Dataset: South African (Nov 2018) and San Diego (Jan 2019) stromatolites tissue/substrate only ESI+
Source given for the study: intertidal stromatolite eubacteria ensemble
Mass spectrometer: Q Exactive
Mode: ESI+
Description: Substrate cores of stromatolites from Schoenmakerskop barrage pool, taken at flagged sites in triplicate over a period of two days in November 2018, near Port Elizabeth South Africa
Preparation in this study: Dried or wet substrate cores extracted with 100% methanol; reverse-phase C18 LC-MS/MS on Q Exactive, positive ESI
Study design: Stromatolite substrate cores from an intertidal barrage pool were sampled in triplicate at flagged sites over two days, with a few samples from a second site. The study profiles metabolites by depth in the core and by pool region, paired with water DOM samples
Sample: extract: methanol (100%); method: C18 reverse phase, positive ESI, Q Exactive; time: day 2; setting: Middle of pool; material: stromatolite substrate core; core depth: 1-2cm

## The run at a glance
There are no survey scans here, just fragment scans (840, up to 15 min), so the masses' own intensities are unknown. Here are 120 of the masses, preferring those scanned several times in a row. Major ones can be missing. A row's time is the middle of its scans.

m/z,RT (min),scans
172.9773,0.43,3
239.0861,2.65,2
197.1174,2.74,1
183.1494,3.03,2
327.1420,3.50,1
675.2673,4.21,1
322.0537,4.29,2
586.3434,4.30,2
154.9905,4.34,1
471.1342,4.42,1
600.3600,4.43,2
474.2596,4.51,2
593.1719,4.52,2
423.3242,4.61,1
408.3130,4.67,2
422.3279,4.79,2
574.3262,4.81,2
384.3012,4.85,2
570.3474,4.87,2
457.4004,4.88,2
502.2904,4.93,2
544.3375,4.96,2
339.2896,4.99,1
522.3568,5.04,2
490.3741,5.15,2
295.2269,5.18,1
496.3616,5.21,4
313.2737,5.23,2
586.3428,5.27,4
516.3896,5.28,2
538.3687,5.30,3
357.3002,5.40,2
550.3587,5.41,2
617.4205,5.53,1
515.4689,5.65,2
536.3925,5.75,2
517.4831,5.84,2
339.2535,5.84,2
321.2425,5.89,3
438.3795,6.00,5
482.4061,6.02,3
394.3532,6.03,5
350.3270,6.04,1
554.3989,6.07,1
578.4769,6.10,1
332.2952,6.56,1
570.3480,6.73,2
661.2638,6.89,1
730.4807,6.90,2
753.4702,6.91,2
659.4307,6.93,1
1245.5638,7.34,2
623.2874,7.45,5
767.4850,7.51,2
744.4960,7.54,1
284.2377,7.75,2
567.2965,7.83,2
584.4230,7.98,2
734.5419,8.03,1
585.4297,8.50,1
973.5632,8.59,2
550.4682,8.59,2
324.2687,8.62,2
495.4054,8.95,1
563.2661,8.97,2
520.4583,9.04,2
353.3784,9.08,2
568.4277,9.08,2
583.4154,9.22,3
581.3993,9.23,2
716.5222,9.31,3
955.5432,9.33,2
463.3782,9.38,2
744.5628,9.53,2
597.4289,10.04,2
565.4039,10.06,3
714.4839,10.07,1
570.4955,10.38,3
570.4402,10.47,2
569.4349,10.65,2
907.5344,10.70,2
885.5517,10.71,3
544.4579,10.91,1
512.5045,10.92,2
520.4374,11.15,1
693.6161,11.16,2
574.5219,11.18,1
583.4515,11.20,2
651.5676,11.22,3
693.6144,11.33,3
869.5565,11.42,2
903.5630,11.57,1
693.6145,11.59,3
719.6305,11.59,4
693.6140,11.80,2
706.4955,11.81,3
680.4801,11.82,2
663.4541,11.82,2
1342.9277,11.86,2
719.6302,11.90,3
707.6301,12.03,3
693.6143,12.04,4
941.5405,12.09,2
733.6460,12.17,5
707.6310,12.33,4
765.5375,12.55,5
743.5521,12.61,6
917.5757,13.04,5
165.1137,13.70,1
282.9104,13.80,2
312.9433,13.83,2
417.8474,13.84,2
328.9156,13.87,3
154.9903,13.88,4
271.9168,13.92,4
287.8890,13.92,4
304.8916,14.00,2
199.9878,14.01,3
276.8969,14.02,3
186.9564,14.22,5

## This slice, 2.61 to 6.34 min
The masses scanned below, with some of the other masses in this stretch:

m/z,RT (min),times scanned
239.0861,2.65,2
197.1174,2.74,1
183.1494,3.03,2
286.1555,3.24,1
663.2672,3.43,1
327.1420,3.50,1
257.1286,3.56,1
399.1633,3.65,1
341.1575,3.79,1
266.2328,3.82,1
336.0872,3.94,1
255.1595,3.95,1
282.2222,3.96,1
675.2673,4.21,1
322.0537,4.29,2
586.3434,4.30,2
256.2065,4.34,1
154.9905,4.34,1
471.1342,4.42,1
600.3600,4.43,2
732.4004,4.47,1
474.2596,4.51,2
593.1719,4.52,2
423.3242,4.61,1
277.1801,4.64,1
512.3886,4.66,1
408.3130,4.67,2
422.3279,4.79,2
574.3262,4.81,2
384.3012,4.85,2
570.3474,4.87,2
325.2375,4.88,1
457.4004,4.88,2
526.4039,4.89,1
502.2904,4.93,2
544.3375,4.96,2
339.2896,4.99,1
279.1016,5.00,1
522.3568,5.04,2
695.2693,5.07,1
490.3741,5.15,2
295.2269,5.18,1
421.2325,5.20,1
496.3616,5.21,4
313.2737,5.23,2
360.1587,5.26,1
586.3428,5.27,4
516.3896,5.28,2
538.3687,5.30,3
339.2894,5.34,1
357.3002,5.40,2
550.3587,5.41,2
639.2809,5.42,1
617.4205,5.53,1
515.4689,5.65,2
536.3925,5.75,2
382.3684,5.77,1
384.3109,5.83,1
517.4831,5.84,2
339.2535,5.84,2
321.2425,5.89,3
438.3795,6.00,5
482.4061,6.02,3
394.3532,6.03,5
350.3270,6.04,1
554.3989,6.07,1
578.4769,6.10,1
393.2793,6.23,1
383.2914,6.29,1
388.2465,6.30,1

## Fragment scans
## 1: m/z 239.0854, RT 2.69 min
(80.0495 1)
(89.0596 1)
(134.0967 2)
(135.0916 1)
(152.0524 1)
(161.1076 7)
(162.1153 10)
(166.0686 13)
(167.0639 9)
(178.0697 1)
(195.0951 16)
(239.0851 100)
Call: Ion formula C11H15N2O2S+; adduct and structure open.
Peak formulas, by exact mass: 239.0851 = C11H15N2O2S+ (precursor); 195.0951 = C10H15N2S+ (loss of CO2); 167.0639 = C8H11N2S+ (loss of C3H4O2); 166.0686 = C9H12NS+ (loss of C2H3NO2); 162.1153 = C10H14N2+•; 161.1076 = C10H13N2+ (loss of CH2O2S); 152.0524 = C8H10NS+ (loss of C3H5NO2); 135.0916 = C8H11N2+ (loss of C3H4O2S); 134.0967 = C9H12N+ (loss of C2H3NO2S); 80.0495 = C5H6N+ (loss of C6H9NO2S)

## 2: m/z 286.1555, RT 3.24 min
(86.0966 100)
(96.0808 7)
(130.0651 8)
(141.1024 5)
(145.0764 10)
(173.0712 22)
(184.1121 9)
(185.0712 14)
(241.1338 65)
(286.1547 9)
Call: Ion C16H20N3O2+, likely [M+H]+ of C16H19N3O2; structure open.
Possible structures for C16H19N3O2 [M+H]+ (probability): O=c1[nH]c(-c2ccccc2)nc(CN2CCCCC2)c1O: 13%; CC(C)CC(N)c1nc(C2=Cc3ccccc3OC2)no1: 4%; other: 83%
Peak formulas, by exact mass: 286.1547 = C16H20N3O2+ (precursor); 241.1338 = C15H17N2O+ (loss of CH3NO); 185.0712 = C11H9N2O+ (loss of C5H11NO); 184.1121 = C13H14N+ (loss of C3H6N2O2); 173.0712 = C10H9N2O+ (loss of C6H11NO); 145.0764 = C9H9N2+ (loss of C7H11NO2); 141.1024 = C7H13N2O+ (loss of C9H7NO); 130.0651 = C9H8N+ (loss of C7H12N2O2); 96.0808 = C6H10N+ (loss of C10H10N2O2); 86.0966 = C5H12N+

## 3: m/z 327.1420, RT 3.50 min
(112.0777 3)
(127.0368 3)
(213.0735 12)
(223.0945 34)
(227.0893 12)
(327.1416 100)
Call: Ion C14H24NaO7+, likely [M+Na]+ of C14H24O7; structure open.
Possible structures for C14H24O7 [M+Na]+ (probability): CCOC(=O)CC(C)OC(=O)CC(C)OC(=O)CC(C)O: 35%; other: 65%
Peak formulas, by exact mass: 327.1416 = C14H24NaO7+ (precursor); 227.0893 = C9H16NaO5+ (loss of C5H8O2); 223.0945 = C10H16NaO4+ (loss of C4H8O3); 213.0735 = C8H14NaO5+ (loss of C6H10O2); 127.0368 = C4H8NaO3+

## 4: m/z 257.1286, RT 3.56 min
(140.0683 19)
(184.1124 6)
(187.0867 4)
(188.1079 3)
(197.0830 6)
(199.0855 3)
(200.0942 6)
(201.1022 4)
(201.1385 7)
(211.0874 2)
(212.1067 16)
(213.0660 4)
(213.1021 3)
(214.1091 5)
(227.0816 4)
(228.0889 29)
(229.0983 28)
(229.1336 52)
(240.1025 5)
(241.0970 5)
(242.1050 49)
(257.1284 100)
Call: Ion formula C15H17N2O2+; adduct and structure open.
Peak formulas, by exact mass: 257.1284 = C15H17N2O2+ (precursor); 242.1050 = C14H14N2O2+•; 241.0970 = C14H13N2O2+ (loss of CH4); 240.1025 = C15H14NO2+ (loss of NH3); 229.1336 = C14H17N2O+ (loss of CO); 229.0983 = C13H13N2O2+ (loss of C2H4); 228.0889 = C13H12N2O2+•; 227.0816 = C13H11N2O2+ (loss of C2H6); 213.1021 = C13H13N2O+ (loss of C2H4O); 213.0660 = C12H9N2O2+ (loss of C3H8); 212.1067 = C14H14NO+ (loss of CH3NO); 211.0874 = C13H11N2O+ (loss of C2H6O); 201.1385 = C13H17N2+ (loss of C2O2); 201.1022 = C12H13N2O+ (loss of C3H4O); 200.0942 = C12H12N2O+•; 197.0830 = C13H11NO+•; 188.1079 = C12H14NO+ (loss of C3H3NO); 187.0867 = C11H11N2O+ (loss of C4H6O); 184.1124 = C13H14N+ (loss of C2H3NO2)

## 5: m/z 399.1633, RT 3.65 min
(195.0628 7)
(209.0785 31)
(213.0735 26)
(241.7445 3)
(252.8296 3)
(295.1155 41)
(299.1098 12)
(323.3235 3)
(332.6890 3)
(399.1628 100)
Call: Ion C17H28NaO9+, likely [M+Na]+ of C17H28O9; structure open. Class: Carboxylic acids and derivatives.
Possible structures for C17H28O9 [M+Na]+ (probability): COC(=O)CC(C)OC(=O)CC(C)OC(=O)CC(C)OC(=O)CC(C)O (in silico): 20%; other: 80%
Peak formulas, by exact mass: 399.1628 = C17H28NaO9+ (precursor); 299.1098 = C12H20NaO7+ (loss of C5H8O2); 295.1155 = C13H20NaO6+ (loss of C4H8O3); 213.0735 = C8H14NaO5+ (loss of C9H14O4); 209.0785 = C9H14NaO4+ (loss of C8H14O5); 195.0628 = C8H12NaO4+

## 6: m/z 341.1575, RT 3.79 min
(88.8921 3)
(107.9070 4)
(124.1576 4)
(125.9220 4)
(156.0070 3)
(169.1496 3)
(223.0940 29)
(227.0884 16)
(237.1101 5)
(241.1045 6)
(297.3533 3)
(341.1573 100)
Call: Ion C15H26NaO7+, likely [M+Na]+ of C15H26O7; structure open.
Peak formulas, by exact mass: 341.1573 = C15H26NaO7+ (precursor); 241.1045 = C10H18NaO5+ (loss of C5H8O2); 237.1101 = C11H18NaO4+ (loss of C4H8O3); 227.0884 = C9H16NaO5+ (loss of C6H10O2); 223.0940 = C10H16NaO4+ (loss of C5H10O3)

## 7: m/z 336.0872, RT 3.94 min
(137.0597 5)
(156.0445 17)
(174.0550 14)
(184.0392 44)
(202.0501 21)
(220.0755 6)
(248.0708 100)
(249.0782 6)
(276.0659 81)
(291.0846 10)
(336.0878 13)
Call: Ion formula C19H14NO5+; adduct and structure open.
Peak formulas, by exact mass: 336.0878 = C19H14NO5+ (precursor); 276.0659 = C17H10NO3+ (loss of C2H4O2); 248.0708 = C16H10NO2+ (loss of C3H4O3); 220.0755 = C15H10NO+ (loss of C4H4O4); 202.0501 = C11H8NO3+ (loss of C8H6O2); 184.0392 = C11H6NO2+ (loss of C8H8O3); 174.0550 = C10H8NO2+ (loss of C9H6O3); 156.0445 = C10H6NO+ (loss of C9H8O4)

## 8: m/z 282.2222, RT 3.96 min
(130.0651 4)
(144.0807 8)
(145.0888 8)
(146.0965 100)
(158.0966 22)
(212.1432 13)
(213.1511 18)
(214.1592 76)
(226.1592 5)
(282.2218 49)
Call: Ion formula C20H28N+; adduct and structure open.
Peak formulas, by exact mass: 282.2218 = C20H28N+ (precursor); 226.1592 = C16H20N+ (loss of C4H8); 214.1592 = C15H20N+ (loss of C5H8); 213.1511 = C15H19N+•; 212.1432 = C15H18N+ (loss of C5H10); 158.0966 = C11H12N+ (loss of C9H16); 146.0965 = C10H12N+ (loss of C10H16); 144.0807 = C10H10N+ (loss of C10H18); 130.0651 = C9H8N+ (loss of C11H20)

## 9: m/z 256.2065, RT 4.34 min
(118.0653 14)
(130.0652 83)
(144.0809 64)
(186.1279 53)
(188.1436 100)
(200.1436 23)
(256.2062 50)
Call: Ion C18H26N+, likely [M+H]+ of C18H25N; structure open. Class: Indoles and derivatives.
Peak formulas, by exact mass: 256.2062 = C18H26N+ (precursor); 200.1436 = C14H18N+ (loss of C4H8); 188.1436 = C13H18N+ (loss of C5H8); 186.1279 = C13H16N+ (loss of C5H10); 144.0809 = C10H10N+ (loss of C8H16); 130.0652 = C9H8N+ (loss of C9H18); 118.0653 = C8H8N+ (loss of C10H18)

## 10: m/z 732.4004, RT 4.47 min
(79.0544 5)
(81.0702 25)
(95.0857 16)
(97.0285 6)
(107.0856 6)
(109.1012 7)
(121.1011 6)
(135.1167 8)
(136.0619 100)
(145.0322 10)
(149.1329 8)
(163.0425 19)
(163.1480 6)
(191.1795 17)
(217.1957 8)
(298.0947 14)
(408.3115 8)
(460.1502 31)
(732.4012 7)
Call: By mass alone: 163.1480 C12H19+, 149.1329 C11H17+, 136.0619 C5H6N5+, 135.1167 C10H15+, 121.1011 C9H13+, 109.1012 C8H13+, 107.0856 C8H11+, 97.0285 C5H5O2+, 95.0857 C7H11+, 81.0702 C6H9+.

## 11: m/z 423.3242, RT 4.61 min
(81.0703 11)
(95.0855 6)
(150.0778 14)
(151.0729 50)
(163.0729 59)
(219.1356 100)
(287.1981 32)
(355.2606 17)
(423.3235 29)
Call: Precursor loses C5H8 to 355.2606. By mass alone: 95.0855 C7H11+, 81.0703 C6H9+.

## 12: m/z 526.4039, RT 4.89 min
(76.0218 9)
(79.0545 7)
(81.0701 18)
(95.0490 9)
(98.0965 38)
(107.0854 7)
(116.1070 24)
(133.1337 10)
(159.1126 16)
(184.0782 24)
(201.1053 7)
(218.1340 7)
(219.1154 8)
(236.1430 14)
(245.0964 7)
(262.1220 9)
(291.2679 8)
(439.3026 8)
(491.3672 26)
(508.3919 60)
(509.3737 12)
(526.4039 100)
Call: Precursor loses H2O to 508.3919, H2O + NH3 to 491.3672. By mass alone: 133.1337 C6H17N2O+, 116.1070 C6H14NO+, 107.0854 C8H11+, 98.0965 C6H12N+, 81.0701 C6H9+, 79.0545 C6H7+. Formula candidates: C29H56N3O3S+, score 0.39.

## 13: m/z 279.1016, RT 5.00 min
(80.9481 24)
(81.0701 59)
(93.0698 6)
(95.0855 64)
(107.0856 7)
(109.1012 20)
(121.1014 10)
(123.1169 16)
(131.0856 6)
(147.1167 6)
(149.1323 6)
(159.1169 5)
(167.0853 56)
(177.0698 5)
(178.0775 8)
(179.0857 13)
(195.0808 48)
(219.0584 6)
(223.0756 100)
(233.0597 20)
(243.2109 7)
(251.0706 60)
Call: Ion C18H15O3+, likely [M+H]+ of C18H14O3; structure open.
Possible structures for C18H14O3 [M+H]+ (probability): 2-ethoxy-3-phenylnaphthalene-1,4-dione, CCOC1=C(c2ccccc2)C(=O)c2ccccc2C1=O: 35%; 2-ethoxy-6-phenylnaphthalene-1,4-dione, CCOC1=CC(=O)c2cc(-c3ccccc3)ccc2C1=O: 5%; other: 60%
Peak formulas, by exact mass: 251.0706 = C16H11O3+ (loss of C2H4); 233.0597 = C16H9O2+ (loss of C2H6O); 223.0756 = C15H11O2+ (loss of C3H4O); 195.0808 = C14H11O+ (loss of C4H4O2); 179.0857 = C14H11+ (loss of C4H4O3); 177.0698 = C14H9+ (loss of C4H6O3); 167.0853 = C13H11+ (loss of C5H4O3); 131.0856 = C10H11+ (loss of C8H4O3); 93.0698 = C7H9+ (loss of C11H6O3); 81.0701 = C6H9+ (loss of C12H6O3)

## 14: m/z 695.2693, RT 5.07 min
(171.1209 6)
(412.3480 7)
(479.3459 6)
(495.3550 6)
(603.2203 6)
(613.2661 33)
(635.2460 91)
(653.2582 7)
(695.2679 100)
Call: Tentative composition C36H40N4NaO9+. Another ion of the same compound would help confirm this.
Peak formulas, by exact mass: 695.2679 = C36H40N4NaO9+ (precursor); 653.2582 = C34H38N4NaO8+ (loss of C2H2O); 635.2460 = C34H36N4NaO7+ (loss of C2H4O2); 603.2203 = C33H32N4NaO6+ (loss of C3H8O3); 171.1209 = C5H16N4NaO+

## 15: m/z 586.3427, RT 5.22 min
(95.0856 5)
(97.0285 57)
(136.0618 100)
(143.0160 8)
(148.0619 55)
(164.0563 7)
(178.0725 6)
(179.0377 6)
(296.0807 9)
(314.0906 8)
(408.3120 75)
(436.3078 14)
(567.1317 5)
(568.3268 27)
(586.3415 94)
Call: By mass alone: 148.0619 C6H6N5+, 136.0618 C5H6N5+, 97.0285 C5H5O2+, 95.0856 C7H11+.

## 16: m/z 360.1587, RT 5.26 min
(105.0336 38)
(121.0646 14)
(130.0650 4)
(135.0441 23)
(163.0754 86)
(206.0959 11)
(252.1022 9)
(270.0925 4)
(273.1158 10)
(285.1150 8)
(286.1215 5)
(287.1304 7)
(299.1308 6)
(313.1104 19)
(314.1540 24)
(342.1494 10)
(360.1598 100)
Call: Tentative composition C23H22NO3+.
Peak formulas, by exact mass: 360.1598 = C23H22NO3+ (precursor); 342.1494 = C23H20NO2+ (loss of H2O); 314.1540 = C22H20NO+ (loss of CH2O2); 313.1104 = C21H15NO2+•; 286.1215 = C20H16NO+ (loss of C3H6O2); 273.1158 = C19H15NO+•; 270.0925 = C19H12NO+ (loss of C4H10O2); 252.1022 = C16H14NO2+ (loss of C7H8O); 206.0959 = C15H12N+ (loss of C8H10O3); 163.0754 = C10H11O2+ (loss of C13H11NO); 135.0441 = C8H7O2+; 130.0650 = C9H8N+; 121.0646 = C8H9O+; 105.0336 = C7H5O+

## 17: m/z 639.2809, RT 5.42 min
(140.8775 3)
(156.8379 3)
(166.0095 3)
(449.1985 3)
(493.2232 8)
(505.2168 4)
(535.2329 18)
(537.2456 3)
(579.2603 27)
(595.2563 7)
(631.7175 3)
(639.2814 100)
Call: Precursor loses C2H4O2 to 579.2603, C6H10O4 to 493.2232.

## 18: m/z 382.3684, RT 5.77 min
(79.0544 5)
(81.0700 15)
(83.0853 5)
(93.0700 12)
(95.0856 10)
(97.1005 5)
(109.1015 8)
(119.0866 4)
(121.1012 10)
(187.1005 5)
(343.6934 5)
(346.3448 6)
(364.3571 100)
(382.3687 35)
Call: Ion C24H48NO2+, likely [M+H]+ of C24H47NO2; structure open. Class: Fatty Acyls.
Peak formulas, by exact mass: 382.3687 = C24H48NO2+ (precursor); 364.3571 = C24H46NO+ (loss of H2O); 121.1012 = C9H13+; 109.1015 = C8H13+; 97.1005 = C7H13+; 95.0856 = C7H11+; 93.0700 = C7H9+; 83.0853 = C6H11+; 81.0700 = C6H9+; 79.0544 = C6H7+

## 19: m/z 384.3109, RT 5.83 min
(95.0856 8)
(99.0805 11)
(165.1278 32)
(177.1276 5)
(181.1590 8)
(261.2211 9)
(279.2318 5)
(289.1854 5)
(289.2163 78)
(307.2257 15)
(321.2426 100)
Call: Ion C22H42NO4+, likely [M+NH4]+ of C22H38O4; structure open.
Peak formulas, by exact mass: 321.2426 = C20H33O3+; 307.2257 = C19H31O3+; 289.2163 = C19H29O2+; 279.2318 = C18H31O2+ (loss of C4H11NO2); 181.1590 = C12H21O+; 177.1276 = C12H17O+; 165.1278 = C11H17O+; 99.0805 = C6H11O+; 95.0856 = C7H11+

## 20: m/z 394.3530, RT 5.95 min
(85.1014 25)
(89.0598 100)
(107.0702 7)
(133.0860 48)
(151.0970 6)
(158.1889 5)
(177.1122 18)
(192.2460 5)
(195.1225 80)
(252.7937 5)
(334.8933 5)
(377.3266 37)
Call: Ion C21H48NO5+, likely [M+NH4]+ of C21H44O5; structure open.
Possible structures for C21H44O5 [M+NH4]+ (probability): 2-[2-[2-(2-tridecoxyethoxy)ethoxy]ethoxy]ethanol, CCCCCCCCCCCCCOCCOCCOCCOCCO: 13%; 2-[2-[2-(2-tridecan-7-yloxyethoxy)ethoxy]ethoxy]ethanol, CCCCCCC(CCCCCC)OCCOCCOCCOCCO: 6%; CCCCCCCCCCCC(C)OCCOCCOCCOCCO (in silico): 4%; other: 77%
Peak formulas, by exact mass: 377.3266 = C21H45O5+ (loss of NH3); 195.1225 = C8H19O5+ (loss of C13H29N); 151.0970 = C6H15O4+; 107.0702 = C4H11O3+; 85.1014 = C6H13+

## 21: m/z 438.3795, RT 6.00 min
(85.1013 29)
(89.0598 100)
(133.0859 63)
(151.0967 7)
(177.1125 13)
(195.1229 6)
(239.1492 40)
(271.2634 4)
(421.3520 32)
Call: Ion C23H52NO6+, likely [M+NH4]+ of C23H48O6; structure open. Class: Organooxygen compounds.
Peak formulas, by exact mass: 421.3520 = C23H49O6+ (loss of NH3); 239.1492 = C10H23O6+ (loss of C13H29N); 195.1229 = C8H19O5+; 151.0967 = C6H15O4+; 85.1013 = C6H13+

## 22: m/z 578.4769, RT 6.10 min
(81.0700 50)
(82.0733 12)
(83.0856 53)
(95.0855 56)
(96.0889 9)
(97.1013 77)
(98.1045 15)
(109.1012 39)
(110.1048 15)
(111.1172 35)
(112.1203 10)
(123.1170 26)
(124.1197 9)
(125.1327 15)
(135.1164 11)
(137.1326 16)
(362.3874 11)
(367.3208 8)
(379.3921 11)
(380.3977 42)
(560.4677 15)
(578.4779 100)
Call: The ion is best explained as C35H64NO5+.
Peak formulas, by exact mass: 578.4779 = C35H64NO5+ (precursor); 560.4677 = C35H62NO4+ (loss of H2O); 379.3921 = C26H51O+ (loss of C9H13NO4); 367.3208 = C23H43O3+; 137.1326 = C10H17+; 135.1164 = C10H15+; 125.1327 = C9H17+; 123.1170 = C9H15+; 111.1172 = C8H15+; 109.1012 = C8H13+; 97.1013 = C7H13+; 95.0855 = C7H11+; 83.0856 = C6H11+; 81.0700 = C6H9+

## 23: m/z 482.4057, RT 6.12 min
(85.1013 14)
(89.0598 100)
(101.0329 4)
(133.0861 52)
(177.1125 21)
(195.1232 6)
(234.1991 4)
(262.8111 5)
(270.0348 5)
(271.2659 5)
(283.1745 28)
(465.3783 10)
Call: Ion C25H56NO7+, likely [M+NH4]+ of C25H52O7; structure open. Class: Organooxygen compounds.
Possible structures for C25H52O7 [M+NH4]+ (probability): CCCCCCCCCCCCCOCCOCCOCCOCCOCCOCCO: 28%; CCCCCCCCCCCC(C)OCCOCCOCCOCCOCCOCCO (in silico): 6%; other: 66%
Peak formulas, by exact mass: 465.3783 = C25H53O7+ (loss of NH3); 283.1745 = C12H27O7+ (loss of C13H29N); 195.1232 = C8H19O5+; 85.1013 = C6H13+

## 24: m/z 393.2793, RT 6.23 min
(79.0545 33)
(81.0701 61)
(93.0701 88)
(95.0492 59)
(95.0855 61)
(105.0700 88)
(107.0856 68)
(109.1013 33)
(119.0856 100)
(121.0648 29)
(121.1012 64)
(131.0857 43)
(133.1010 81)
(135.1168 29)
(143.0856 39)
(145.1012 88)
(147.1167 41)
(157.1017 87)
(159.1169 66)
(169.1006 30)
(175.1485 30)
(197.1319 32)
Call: Ion C27H37O2+, likely [M+H]+ of C27H36O2; structure open. Class: Prenol lipids.
Possible structures for C27H36O2 [M+H]+ (probability): 3-hydroxy-10'-apo-alpha-carotenal, CC(C=CC=O)=CC=CC=C(C)C=CC=C(C)C=CC1C(C)=CC(O)CC1(C)C: 37%; other: 63%
Peak formulas, by exact mass: 197.1319 = C15H17+ (loss of C12H20O2); 175.1485 = C13H19+; 169.1006 = C13H13+; 159.1169 = C12H15+; 157.1017 = C12H13+; 147.1167 = C11H15+; 145.1012 = C11H13+; 143.0856 = C11H11+; 135.1168 = C10H15+; 133.1010 = C10H13+; 131.0857 = C10H11+; 121.1012 = C9H13+; 121.0648 = C8H9O+; 119.0856 = C9H11+; 109.1013 = C8H13+; 107.0856 = C8H11+; 105.0700 = C8H9+; 95.0855 = C7H11+; 95.0492 = C6H7O+; 93.0701 = C7H9+; 81.0701 = C6H9+; 79.0545 = C6H7+

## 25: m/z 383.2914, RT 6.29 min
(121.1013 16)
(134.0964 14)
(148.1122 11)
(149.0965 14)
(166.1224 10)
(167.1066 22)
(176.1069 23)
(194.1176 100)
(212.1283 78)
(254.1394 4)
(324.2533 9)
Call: Ion C21H39N2O4+, likely [M+NH4]+ of C21H35NO4; structure open.
Peak formulas, by exact mass: 324.2533 = C19H34NO3+ (loss of C2H5NO); 254.1394 = C13H20NO4+ (loss of C8H19N); 212.1283 = C11H18NO3+ (loss of C10H21NO); 194.1176 = C11H16NO2+ (loss of C10H23NO2); 176.1069 = C11H14NO+; 167.1066 = C10H15O2+; 166.1224 = C10H16NO+; 149.0965 = C10H13O+; 148.1122 = C10H14N+; 134.0964 = C9H12N+; 121.1013 = C9H13+

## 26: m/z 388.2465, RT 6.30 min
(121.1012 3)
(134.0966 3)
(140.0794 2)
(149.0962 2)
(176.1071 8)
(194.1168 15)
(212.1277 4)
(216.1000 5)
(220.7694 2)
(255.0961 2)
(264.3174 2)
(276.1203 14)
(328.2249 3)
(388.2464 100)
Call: Appears at about the same time as scan 25, and together they fit one molecule, C21H35NO4, as [M+NH4]+ there and [M+Na]+ here. The ion is then C21H35NNaO4+.
Peak formulas, by exact mass: 388.2464 = C21H35NNaO4+ (precursor); 328.2249 = C19H31NNaO2+ (loss of C2H4O2); 276.1203 = C13H19NNaO4+ (loss of C8H16); 216.1000 = C11H15NNaO2+ (loss of C10H20O2); 212.1277 = C11H18NO3+ (loss of C10H17NaO); 194.1168 = C11H16NO2+ (loss of C10H19NaO2); 176.1071 = C11H14NO+; 149.0962 = C10H13O+; 134.0966 = C9H12N+; 121.1012 = C9H13+

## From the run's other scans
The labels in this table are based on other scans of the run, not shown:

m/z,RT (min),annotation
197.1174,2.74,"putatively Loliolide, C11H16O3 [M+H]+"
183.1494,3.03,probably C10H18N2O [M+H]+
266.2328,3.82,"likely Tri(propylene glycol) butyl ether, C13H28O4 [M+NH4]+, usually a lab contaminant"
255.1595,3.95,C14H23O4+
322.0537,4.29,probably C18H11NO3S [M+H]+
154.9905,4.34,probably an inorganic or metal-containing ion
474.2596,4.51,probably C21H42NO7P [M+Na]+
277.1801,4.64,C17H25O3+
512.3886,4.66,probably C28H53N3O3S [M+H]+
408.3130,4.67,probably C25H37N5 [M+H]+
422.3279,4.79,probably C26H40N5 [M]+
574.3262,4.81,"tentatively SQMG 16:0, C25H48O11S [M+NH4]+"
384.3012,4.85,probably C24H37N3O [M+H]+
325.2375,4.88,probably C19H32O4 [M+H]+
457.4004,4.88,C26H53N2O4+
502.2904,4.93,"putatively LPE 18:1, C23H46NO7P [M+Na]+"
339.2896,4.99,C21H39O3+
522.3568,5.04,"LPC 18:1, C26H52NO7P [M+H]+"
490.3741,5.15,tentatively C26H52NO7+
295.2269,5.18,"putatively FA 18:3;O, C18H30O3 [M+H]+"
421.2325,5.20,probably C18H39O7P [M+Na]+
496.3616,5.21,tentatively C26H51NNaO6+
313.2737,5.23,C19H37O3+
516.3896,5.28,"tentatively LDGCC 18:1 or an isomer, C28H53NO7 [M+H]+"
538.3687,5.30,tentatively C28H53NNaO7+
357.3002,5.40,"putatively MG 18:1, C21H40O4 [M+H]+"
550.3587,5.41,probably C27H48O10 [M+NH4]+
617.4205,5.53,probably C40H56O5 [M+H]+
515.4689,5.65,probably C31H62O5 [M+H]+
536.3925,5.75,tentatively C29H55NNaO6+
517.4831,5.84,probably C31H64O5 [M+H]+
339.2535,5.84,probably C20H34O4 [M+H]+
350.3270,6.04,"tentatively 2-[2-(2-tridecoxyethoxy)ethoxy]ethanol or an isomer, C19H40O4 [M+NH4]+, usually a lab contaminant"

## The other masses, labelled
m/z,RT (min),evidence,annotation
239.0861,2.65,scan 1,C11H15N2O2S+
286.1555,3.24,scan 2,probably C16H19N3O2 [M+H]+
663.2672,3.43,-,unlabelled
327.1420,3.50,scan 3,probably C14H24O7 [M+Na]+
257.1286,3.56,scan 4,C15H17N2O2+
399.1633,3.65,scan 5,probably C17H28O9 [M+Na]+
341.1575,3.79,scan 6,probably C15H26O7 [M+Na]+
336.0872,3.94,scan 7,C19H14NO5+
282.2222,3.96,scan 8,C20H28N+
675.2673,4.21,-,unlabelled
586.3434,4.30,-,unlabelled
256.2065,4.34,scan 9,probably C18H25N [M+H]+
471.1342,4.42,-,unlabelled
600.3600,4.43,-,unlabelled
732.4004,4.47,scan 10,unlabelled
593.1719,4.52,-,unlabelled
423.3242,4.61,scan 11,unlabelled
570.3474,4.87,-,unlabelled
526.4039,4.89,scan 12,unlabelled
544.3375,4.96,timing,probably [M+Na]+ of the molecule that gives 522.3568 (LPC 18:1)
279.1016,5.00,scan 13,probably C18H14O3 [M+H]+
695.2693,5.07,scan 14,tentatively C36H40N4NaO9+
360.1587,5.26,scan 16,tentatively C23H22NO3+
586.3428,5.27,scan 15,unlabelled
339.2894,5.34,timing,probably [M+H-H2O]+ of the molecule that gives 357.3002 (putatively MG 18:1)
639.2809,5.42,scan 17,unlabelled
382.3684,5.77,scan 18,probably C24H47NO2 [M+H]+
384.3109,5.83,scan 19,probably C22H38O4 [M+NH4]+
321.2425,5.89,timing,probably [M+H-H2O]+ of the molecule that gives 339.2535 (C20H34O4)
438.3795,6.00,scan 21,probably C23H48O6 [M+NH4]+
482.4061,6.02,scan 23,probably C25H52O7 [M+NH4]+
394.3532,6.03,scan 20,probably C21H44O5 [M+NH4]+
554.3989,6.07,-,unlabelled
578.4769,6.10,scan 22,C35H64NO5+
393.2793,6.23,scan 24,probably C27H36O2 [M+H]+
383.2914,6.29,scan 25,probably C21H35NO4 [M+NH4]+
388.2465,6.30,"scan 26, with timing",probably [M+Na]+ of the molecule that gives 383.2914 (C21H35NO4)

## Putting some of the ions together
- At 5.04 min, 2 masses probably come from one molecule, LPC 18:1 (C26H52NO7P): 522.3568 [M+H]+ and 544.3375 [M+Na]+.
- At 5.40 min, 2 masses probably come from one molecule, putatively MG 18:1 (C21H40O4): 357.3002 [M+H]+ and 339.2894 [M+H-H2O]+.
- At 5.84 min, 2 masses probably come from one molecule, C20H34O4: 339.2535 [M+H]+ and 321.2425 [M+H-H2O]+.
- At 6.29 min, 2 masses probably come from one molecule, C21H35NO4: 383.2914 [M+NH4]+ and 388.2465 [M+Na]+.